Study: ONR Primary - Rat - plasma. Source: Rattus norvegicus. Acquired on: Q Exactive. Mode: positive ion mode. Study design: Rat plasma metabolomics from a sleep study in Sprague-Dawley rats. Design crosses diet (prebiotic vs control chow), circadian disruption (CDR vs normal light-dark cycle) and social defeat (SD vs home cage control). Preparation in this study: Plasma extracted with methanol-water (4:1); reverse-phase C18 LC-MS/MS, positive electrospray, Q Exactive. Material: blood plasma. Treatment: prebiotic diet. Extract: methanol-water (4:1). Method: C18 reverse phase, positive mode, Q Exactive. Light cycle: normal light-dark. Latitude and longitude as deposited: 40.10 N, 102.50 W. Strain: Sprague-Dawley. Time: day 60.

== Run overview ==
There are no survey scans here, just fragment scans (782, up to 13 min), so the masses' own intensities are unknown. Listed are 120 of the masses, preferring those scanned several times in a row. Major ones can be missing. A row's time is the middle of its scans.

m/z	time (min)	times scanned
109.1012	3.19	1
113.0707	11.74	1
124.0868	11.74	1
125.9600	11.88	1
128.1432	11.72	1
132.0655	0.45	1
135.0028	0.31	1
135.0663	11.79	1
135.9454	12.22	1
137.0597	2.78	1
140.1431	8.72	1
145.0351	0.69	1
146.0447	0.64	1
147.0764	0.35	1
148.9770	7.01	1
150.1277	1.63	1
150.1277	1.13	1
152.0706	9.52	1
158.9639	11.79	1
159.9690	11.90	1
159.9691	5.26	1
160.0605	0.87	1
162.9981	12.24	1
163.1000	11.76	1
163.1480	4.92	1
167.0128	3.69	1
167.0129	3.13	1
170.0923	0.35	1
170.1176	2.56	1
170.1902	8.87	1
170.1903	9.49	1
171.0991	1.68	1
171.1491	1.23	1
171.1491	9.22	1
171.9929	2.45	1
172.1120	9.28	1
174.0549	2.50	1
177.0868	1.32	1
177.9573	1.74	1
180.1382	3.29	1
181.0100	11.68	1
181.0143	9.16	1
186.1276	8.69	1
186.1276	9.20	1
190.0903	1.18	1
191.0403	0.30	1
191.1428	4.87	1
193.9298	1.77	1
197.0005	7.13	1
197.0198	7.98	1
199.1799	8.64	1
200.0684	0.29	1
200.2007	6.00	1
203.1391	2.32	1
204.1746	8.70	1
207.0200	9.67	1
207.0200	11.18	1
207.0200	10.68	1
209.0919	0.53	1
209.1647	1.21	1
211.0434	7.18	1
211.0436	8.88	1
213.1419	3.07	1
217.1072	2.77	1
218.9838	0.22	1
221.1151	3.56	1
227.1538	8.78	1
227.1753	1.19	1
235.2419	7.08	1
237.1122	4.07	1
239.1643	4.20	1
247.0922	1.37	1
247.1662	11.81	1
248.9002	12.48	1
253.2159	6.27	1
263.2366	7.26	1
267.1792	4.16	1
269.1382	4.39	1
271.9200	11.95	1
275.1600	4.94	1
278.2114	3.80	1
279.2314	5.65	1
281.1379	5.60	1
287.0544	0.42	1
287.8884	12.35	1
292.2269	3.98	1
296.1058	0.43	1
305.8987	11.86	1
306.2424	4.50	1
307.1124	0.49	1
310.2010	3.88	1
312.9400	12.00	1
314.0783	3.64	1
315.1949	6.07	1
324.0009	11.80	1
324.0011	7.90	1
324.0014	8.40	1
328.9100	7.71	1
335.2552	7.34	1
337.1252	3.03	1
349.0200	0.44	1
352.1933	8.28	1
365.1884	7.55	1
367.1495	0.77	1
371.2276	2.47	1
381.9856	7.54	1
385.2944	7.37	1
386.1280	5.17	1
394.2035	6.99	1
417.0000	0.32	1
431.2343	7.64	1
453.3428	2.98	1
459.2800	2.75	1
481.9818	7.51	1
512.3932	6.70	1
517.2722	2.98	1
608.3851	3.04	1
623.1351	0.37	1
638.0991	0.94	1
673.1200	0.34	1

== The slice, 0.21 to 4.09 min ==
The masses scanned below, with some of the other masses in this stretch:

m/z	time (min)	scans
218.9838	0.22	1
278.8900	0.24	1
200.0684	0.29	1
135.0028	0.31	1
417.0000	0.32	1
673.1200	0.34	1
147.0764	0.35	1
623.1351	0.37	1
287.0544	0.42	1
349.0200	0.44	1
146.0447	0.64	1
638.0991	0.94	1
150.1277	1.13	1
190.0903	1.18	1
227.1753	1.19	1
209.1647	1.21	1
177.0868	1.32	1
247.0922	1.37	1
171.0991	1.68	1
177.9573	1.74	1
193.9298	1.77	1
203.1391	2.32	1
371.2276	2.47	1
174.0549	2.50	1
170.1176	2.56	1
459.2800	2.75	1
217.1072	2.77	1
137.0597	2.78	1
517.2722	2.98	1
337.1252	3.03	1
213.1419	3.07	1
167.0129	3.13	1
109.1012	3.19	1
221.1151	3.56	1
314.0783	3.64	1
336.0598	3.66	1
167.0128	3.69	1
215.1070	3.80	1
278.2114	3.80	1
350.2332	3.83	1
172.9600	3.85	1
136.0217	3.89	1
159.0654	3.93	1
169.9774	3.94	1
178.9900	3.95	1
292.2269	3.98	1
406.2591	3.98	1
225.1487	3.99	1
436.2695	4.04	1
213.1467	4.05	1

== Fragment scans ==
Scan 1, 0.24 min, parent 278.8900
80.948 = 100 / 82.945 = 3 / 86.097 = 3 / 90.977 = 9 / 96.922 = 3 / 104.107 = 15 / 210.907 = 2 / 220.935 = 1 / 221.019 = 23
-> Reads as inorganic or metal-containing ion. Estimated probability 0.80.

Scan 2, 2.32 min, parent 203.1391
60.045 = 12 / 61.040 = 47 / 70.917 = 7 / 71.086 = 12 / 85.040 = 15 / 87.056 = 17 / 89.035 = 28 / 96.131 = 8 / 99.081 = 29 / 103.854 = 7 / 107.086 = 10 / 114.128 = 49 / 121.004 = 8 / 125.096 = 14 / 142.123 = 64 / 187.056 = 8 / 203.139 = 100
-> Composition C9H19N2O3+; not identified further. Estimated probability 1.00.
Peak formulas, by exact mass: 60.045 C2H6NO+; 71.086 C5H11+; 85.040 C3H5N2O+; 87.056 C3H7N2O+; 89.035 C2H5N2O2+; 99.081 C6H11O+; 107.086 C8H11+; 114.128 C7H16N+ (C2H3NO3 lost); 125.096 C8H13O+ (CH6N2O2 lost); 142.123 C8H16NO+ (CH3NO2 lost); 203.139 C9H19N2O3+ (precursor)

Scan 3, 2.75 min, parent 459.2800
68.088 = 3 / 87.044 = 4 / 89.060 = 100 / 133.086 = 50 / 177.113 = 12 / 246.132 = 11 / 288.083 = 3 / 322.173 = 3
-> decaethylene glycol, OCCOCCOCCOCCOCCOCCOCCOCCOCCOCCO; C20H42O11, [M+H]+. No standard was run. Estimated probability 0.91.
Peak formulas, by exact mass: 87.044 C4H7O2+; 89.060 C4H9O2+ from *CCOCCO; 133.086 C6H13O3+ from *CCOCCOCCO; 177.113 C8H17O4+ from *CCOCCOCCOCCO
Chance of each structure for C20H42O11 [M+H]+: decaethylene glycol, OCCOCCOCCOCCOCCOCCOCCOCCOCCOCCO 0.91; other 0.09

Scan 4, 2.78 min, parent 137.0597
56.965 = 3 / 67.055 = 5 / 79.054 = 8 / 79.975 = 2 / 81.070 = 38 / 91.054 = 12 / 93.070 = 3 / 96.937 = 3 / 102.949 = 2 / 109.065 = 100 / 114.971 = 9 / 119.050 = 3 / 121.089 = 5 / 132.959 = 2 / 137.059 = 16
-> Composition C8H9O2+; not identified further. Estimated probability 1.00.
Peak formulas, by exact mass: 67.055 C5H7+ (C3H2O2 lost); 79.054 C6H7+ (C2H2O2 lost); 81.070 C6H9+ (C2O2 lost); 91.054 C7H7+ (CH2O2 lost); 109.065 C7H9O+ (CO lost); 137.059 C8H9O2+ (precursor)

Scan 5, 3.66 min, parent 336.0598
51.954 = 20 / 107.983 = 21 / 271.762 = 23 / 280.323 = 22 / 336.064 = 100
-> Reads as inorganic or metal-containing ion. Estimated probability 0.65.

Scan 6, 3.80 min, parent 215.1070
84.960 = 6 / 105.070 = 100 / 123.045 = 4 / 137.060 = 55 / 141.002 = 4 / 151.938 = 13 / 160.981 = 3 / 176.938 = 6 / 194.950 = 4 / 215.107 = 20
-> [M+H]+ of C14H14O2; best candidate, uncertain: Phenylethyl resorcinol, CC(c1ccccc1)c1ccc(O)cc1O. Estimated probability 0.55.
Peak formulas, by exact mass: 105.070 C8H9+; 137.060 C8H9O2+ (C6H6 lost); 215.107 C14H15O2+ (precursor)
Chance of each structure for C14H14O2 [M+H]+: Phenylethyl resorcinol, CC(c1ccccc1)c1ccc(O)cc1O 0.55; Dihydropinosylvin, Oc1cc(O)cc(CCc2ccccc2)c1 0.12; 5-(1-phenylethyl)benzene-1,3-diol, CC(c1ccccc1)c1cc(O)cc(O)c1 0.04; other 0.29

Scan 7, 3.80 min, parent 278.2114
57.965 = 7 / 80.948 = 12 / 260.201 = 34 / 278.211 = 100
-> Likely formula C17H27NO2 ([M+H]+, ion C17H28NO2+). Estimated probability 0.77.
Peak formulas, by exact mass: 260.201 C17H26NO+ (H2O lost); 278.211 C17H28NO2+ (precursor)
Chance of each structure for C17H27NO2 [M+H]+: CC1CC2CC(=O)C3CCCN4CCCCC23C4(O)C1 0.11; CC1CC(O)C23CC4CN(C)CCC4C2C(=O)CC3C1 0.07; CC1CC(=O)C23CCCN4CCCC2(C4)C(O)CC3C1 0.05; other 0.77

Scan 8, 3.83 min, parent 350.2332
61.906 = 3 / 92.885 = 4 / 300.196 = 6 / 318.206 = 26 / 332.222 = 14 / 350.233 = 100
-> Likely formula C20H31NO4 ([M+H]+, ion C20H32NO4+). Estimated probability 0.87.
Peak formulas, by exact mass: 300.196 C19H26NO2+; 318.206 C19H28NO3+ (CH4O lost); 332.222 C20H30NO3+ (H2O lost); 350.233 C20H32NO4+ (precursor)

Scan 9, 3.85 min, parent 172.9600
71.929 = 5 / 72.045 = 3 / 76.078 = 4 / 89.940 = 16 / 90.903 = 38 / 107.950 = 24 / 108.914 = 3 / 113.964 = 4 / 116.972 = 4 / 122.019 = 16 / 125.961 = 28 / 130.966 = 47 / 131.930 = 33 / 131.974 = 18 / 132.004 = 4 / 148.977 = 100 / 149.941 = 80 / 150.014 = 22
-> Reads as inorganic or metal-containing ion. Estimated probability 0.80.

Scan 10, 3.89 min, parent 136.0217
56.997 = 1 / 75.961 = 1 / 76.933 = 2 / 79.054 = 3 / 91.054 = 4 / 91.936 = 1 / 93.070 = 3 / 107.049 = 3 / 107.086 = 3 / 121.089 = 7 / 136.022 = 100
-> Ion formula probably C7H6NS+.

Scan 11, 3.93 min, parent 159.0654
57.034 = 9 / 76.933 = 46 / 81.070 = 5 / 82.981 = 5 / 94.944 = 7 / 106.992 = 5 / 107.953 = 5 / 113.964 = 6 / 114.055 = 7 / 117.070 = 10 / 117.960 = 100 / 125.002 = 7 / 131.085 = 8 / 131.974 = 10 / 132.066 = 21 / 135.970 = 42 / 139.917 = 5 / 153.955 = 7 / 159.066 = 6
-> Ion formula probably C7H11O4+. This scan alone may not settle the call. Much of the strong signal is not assigned to this ion.

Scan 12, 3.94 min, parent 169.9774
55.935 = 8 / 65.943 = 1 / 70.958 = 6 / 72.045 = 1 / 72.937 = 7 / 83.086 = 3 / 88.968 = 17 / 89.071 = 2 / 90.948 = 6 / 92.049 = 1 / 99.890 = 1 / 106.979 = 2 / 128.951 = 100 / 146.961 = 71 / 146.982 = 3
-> Reads as inorganic or metal-containing ion. Estimated probability 0.80.

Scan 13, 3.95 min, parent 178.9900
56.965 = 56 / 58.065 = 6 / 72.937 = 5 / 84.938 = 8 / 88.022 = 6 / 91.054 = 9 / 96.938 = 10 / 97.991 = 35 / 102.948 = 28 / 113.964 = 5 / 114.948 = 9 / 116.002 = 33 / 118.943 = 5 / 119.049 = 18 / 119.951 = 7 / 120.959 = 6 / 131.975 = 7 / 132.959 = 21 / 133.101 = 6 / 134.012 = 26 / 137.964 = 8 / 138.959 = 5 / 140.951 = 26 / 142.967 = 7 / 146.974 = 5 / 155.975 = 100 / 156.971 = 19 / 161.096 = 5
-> Reads as inorganic or metal-containing ion. Estimated probability 0.80.

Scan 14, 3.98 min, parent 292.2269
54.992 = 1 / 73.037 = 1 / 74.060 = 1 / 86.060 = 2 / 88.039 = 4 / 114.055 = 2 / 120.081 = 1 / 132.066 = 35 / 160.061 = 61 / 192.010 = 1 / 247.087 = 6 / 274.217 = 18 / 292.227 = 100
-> Ion formula probably C18H30NO2+.

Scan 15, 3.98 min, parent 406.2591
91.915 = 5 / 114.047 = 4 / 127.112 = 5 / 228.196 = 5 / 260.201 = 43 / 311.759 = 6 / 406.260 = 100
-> Neutral losses: C6H10O4 to 260.201. Formula candidates: C23H36NO5+ 0.50.

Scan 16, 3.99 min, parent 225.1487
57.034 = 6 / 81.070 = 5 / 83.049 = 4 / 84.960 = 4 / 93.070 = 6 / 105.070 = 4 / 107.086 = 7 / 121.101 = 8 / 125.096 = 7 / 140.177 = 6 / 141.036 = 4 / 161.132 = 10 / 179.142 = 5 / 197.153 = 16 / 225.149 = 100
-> Composition C13H21O3+; not identified further. Estimated probability 0.99.
Peak formulas, by exact mass: 57.034 C3H5O+; 81.070 C6H9+; 83.049 C5H7O+; 93.070 C7H9+; 105.070 C8H9+; 107.086 C8H11+; 121.101 C9H13+; 125.096 C8H13O+; 161.132 C12H17+ (CH2O2 + H2O lost); 179.142 C12H19O+ (CH2O2 lost); 197.153 C12H21O2+ (CO lost); 225.149 C13H21O3+ (precursor)

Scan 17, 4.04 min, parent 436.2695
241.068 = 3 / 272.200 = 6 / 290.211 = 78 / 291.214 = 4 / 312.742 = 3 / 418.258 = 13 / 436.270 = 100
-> Likely formula C24H37NO6 ([M+H]+, ion C24H38NO6+). Estimated probability 0.76.
Peak formulas, by exact mass: 272.200 C18H26NO+; 290.211 C18H28NO2+; 418.258 C24H36NO5+ (H2O lost); 436.270 C24H38NO6+ (precursor)

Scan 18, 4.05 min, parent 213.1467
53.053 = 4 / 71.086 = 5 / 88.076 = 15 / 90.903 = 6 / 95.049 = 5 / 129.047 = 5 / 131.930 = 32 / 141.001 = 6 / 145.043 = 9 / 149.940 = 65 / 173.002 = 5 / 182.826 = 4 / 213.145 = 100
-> Reads as inorganic or metal-containing ion. Estimated probability 0.80.

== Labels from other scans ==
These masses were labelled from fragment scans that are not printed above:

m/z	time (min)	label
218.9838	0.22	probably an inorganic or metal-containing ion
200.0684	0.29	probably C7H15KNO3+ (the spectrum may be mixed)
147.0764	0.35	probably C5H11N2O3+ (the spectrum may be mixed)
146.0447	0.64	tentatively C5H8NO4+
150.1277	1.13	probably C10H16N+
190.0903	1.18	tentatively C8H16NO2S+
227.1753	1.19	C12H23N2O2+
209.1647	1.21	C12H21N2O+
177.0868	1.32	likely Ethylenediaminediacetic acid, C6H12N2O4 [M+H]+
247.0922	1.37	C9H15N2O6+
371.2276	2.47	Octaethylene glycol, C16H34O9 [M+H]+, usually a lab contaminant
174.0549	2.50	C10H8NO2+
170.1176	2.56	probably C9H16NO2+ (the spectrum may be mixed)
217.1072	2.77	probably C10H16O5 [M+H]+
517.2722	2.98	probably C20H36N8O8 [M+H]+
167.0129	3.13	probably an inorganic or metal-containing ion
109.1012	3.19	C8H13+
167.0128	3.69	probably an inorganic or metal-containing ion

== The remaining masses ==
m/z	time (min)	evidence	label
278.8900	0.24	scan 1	probably an inorganic or metal-containing ion
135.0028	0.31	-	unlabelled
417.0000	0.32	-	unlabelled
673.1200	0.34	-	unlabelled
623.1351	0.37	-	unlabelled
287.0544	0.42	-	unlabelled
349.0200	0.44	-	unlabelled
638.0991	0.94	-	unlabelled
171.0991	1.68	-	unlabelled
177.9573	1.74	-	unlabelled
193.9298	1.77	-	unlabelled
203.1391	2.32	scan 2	C9H19N2O3+
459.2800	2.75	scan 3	decaethylene glycol, C20H42O11 [M+H]+, usually a lab contaminant
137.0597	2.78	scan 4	C8H9O2+
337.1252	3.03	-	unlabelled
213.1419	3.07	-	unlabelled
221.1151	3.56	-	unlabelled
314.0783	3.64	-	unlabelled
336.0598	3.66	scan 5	probably an inorganic or metal-containing ion
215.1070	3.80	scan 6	tentatively Phenylethyl resorcinol, C14H14O2 [M+H]+
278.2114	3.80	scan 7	probably C17H27NO2 [M+H]+
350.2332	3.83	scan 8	probably C20H31NO4 [M+H]+
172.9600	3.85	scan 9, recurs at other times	probably an inorganic or metal-containing ion (perhaps background, or a peak's tail)
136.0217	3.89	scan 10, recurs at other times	tentatively C7H6NS+ (perhaps background, or a peak's tail)
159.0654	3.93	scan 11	tentatively C7H11O4+ (the spectrum may be mixed)
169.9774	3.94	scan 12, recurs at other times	probably an inorganic or metal-containing ion (perhaps background, or a peak's tail)
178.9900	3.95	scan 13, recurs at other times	probably an inorganic or metal-containing ion (perhaps background, or a peak's tail)
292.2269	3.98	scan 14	tentatively C18H30NO2+
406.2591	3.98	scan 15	unlabelled
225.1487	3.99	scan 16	C13H21O3+
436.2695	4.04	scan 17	probably C24H37NO6 [M+H]+
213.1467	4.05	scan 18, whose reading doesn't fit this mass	unlabelled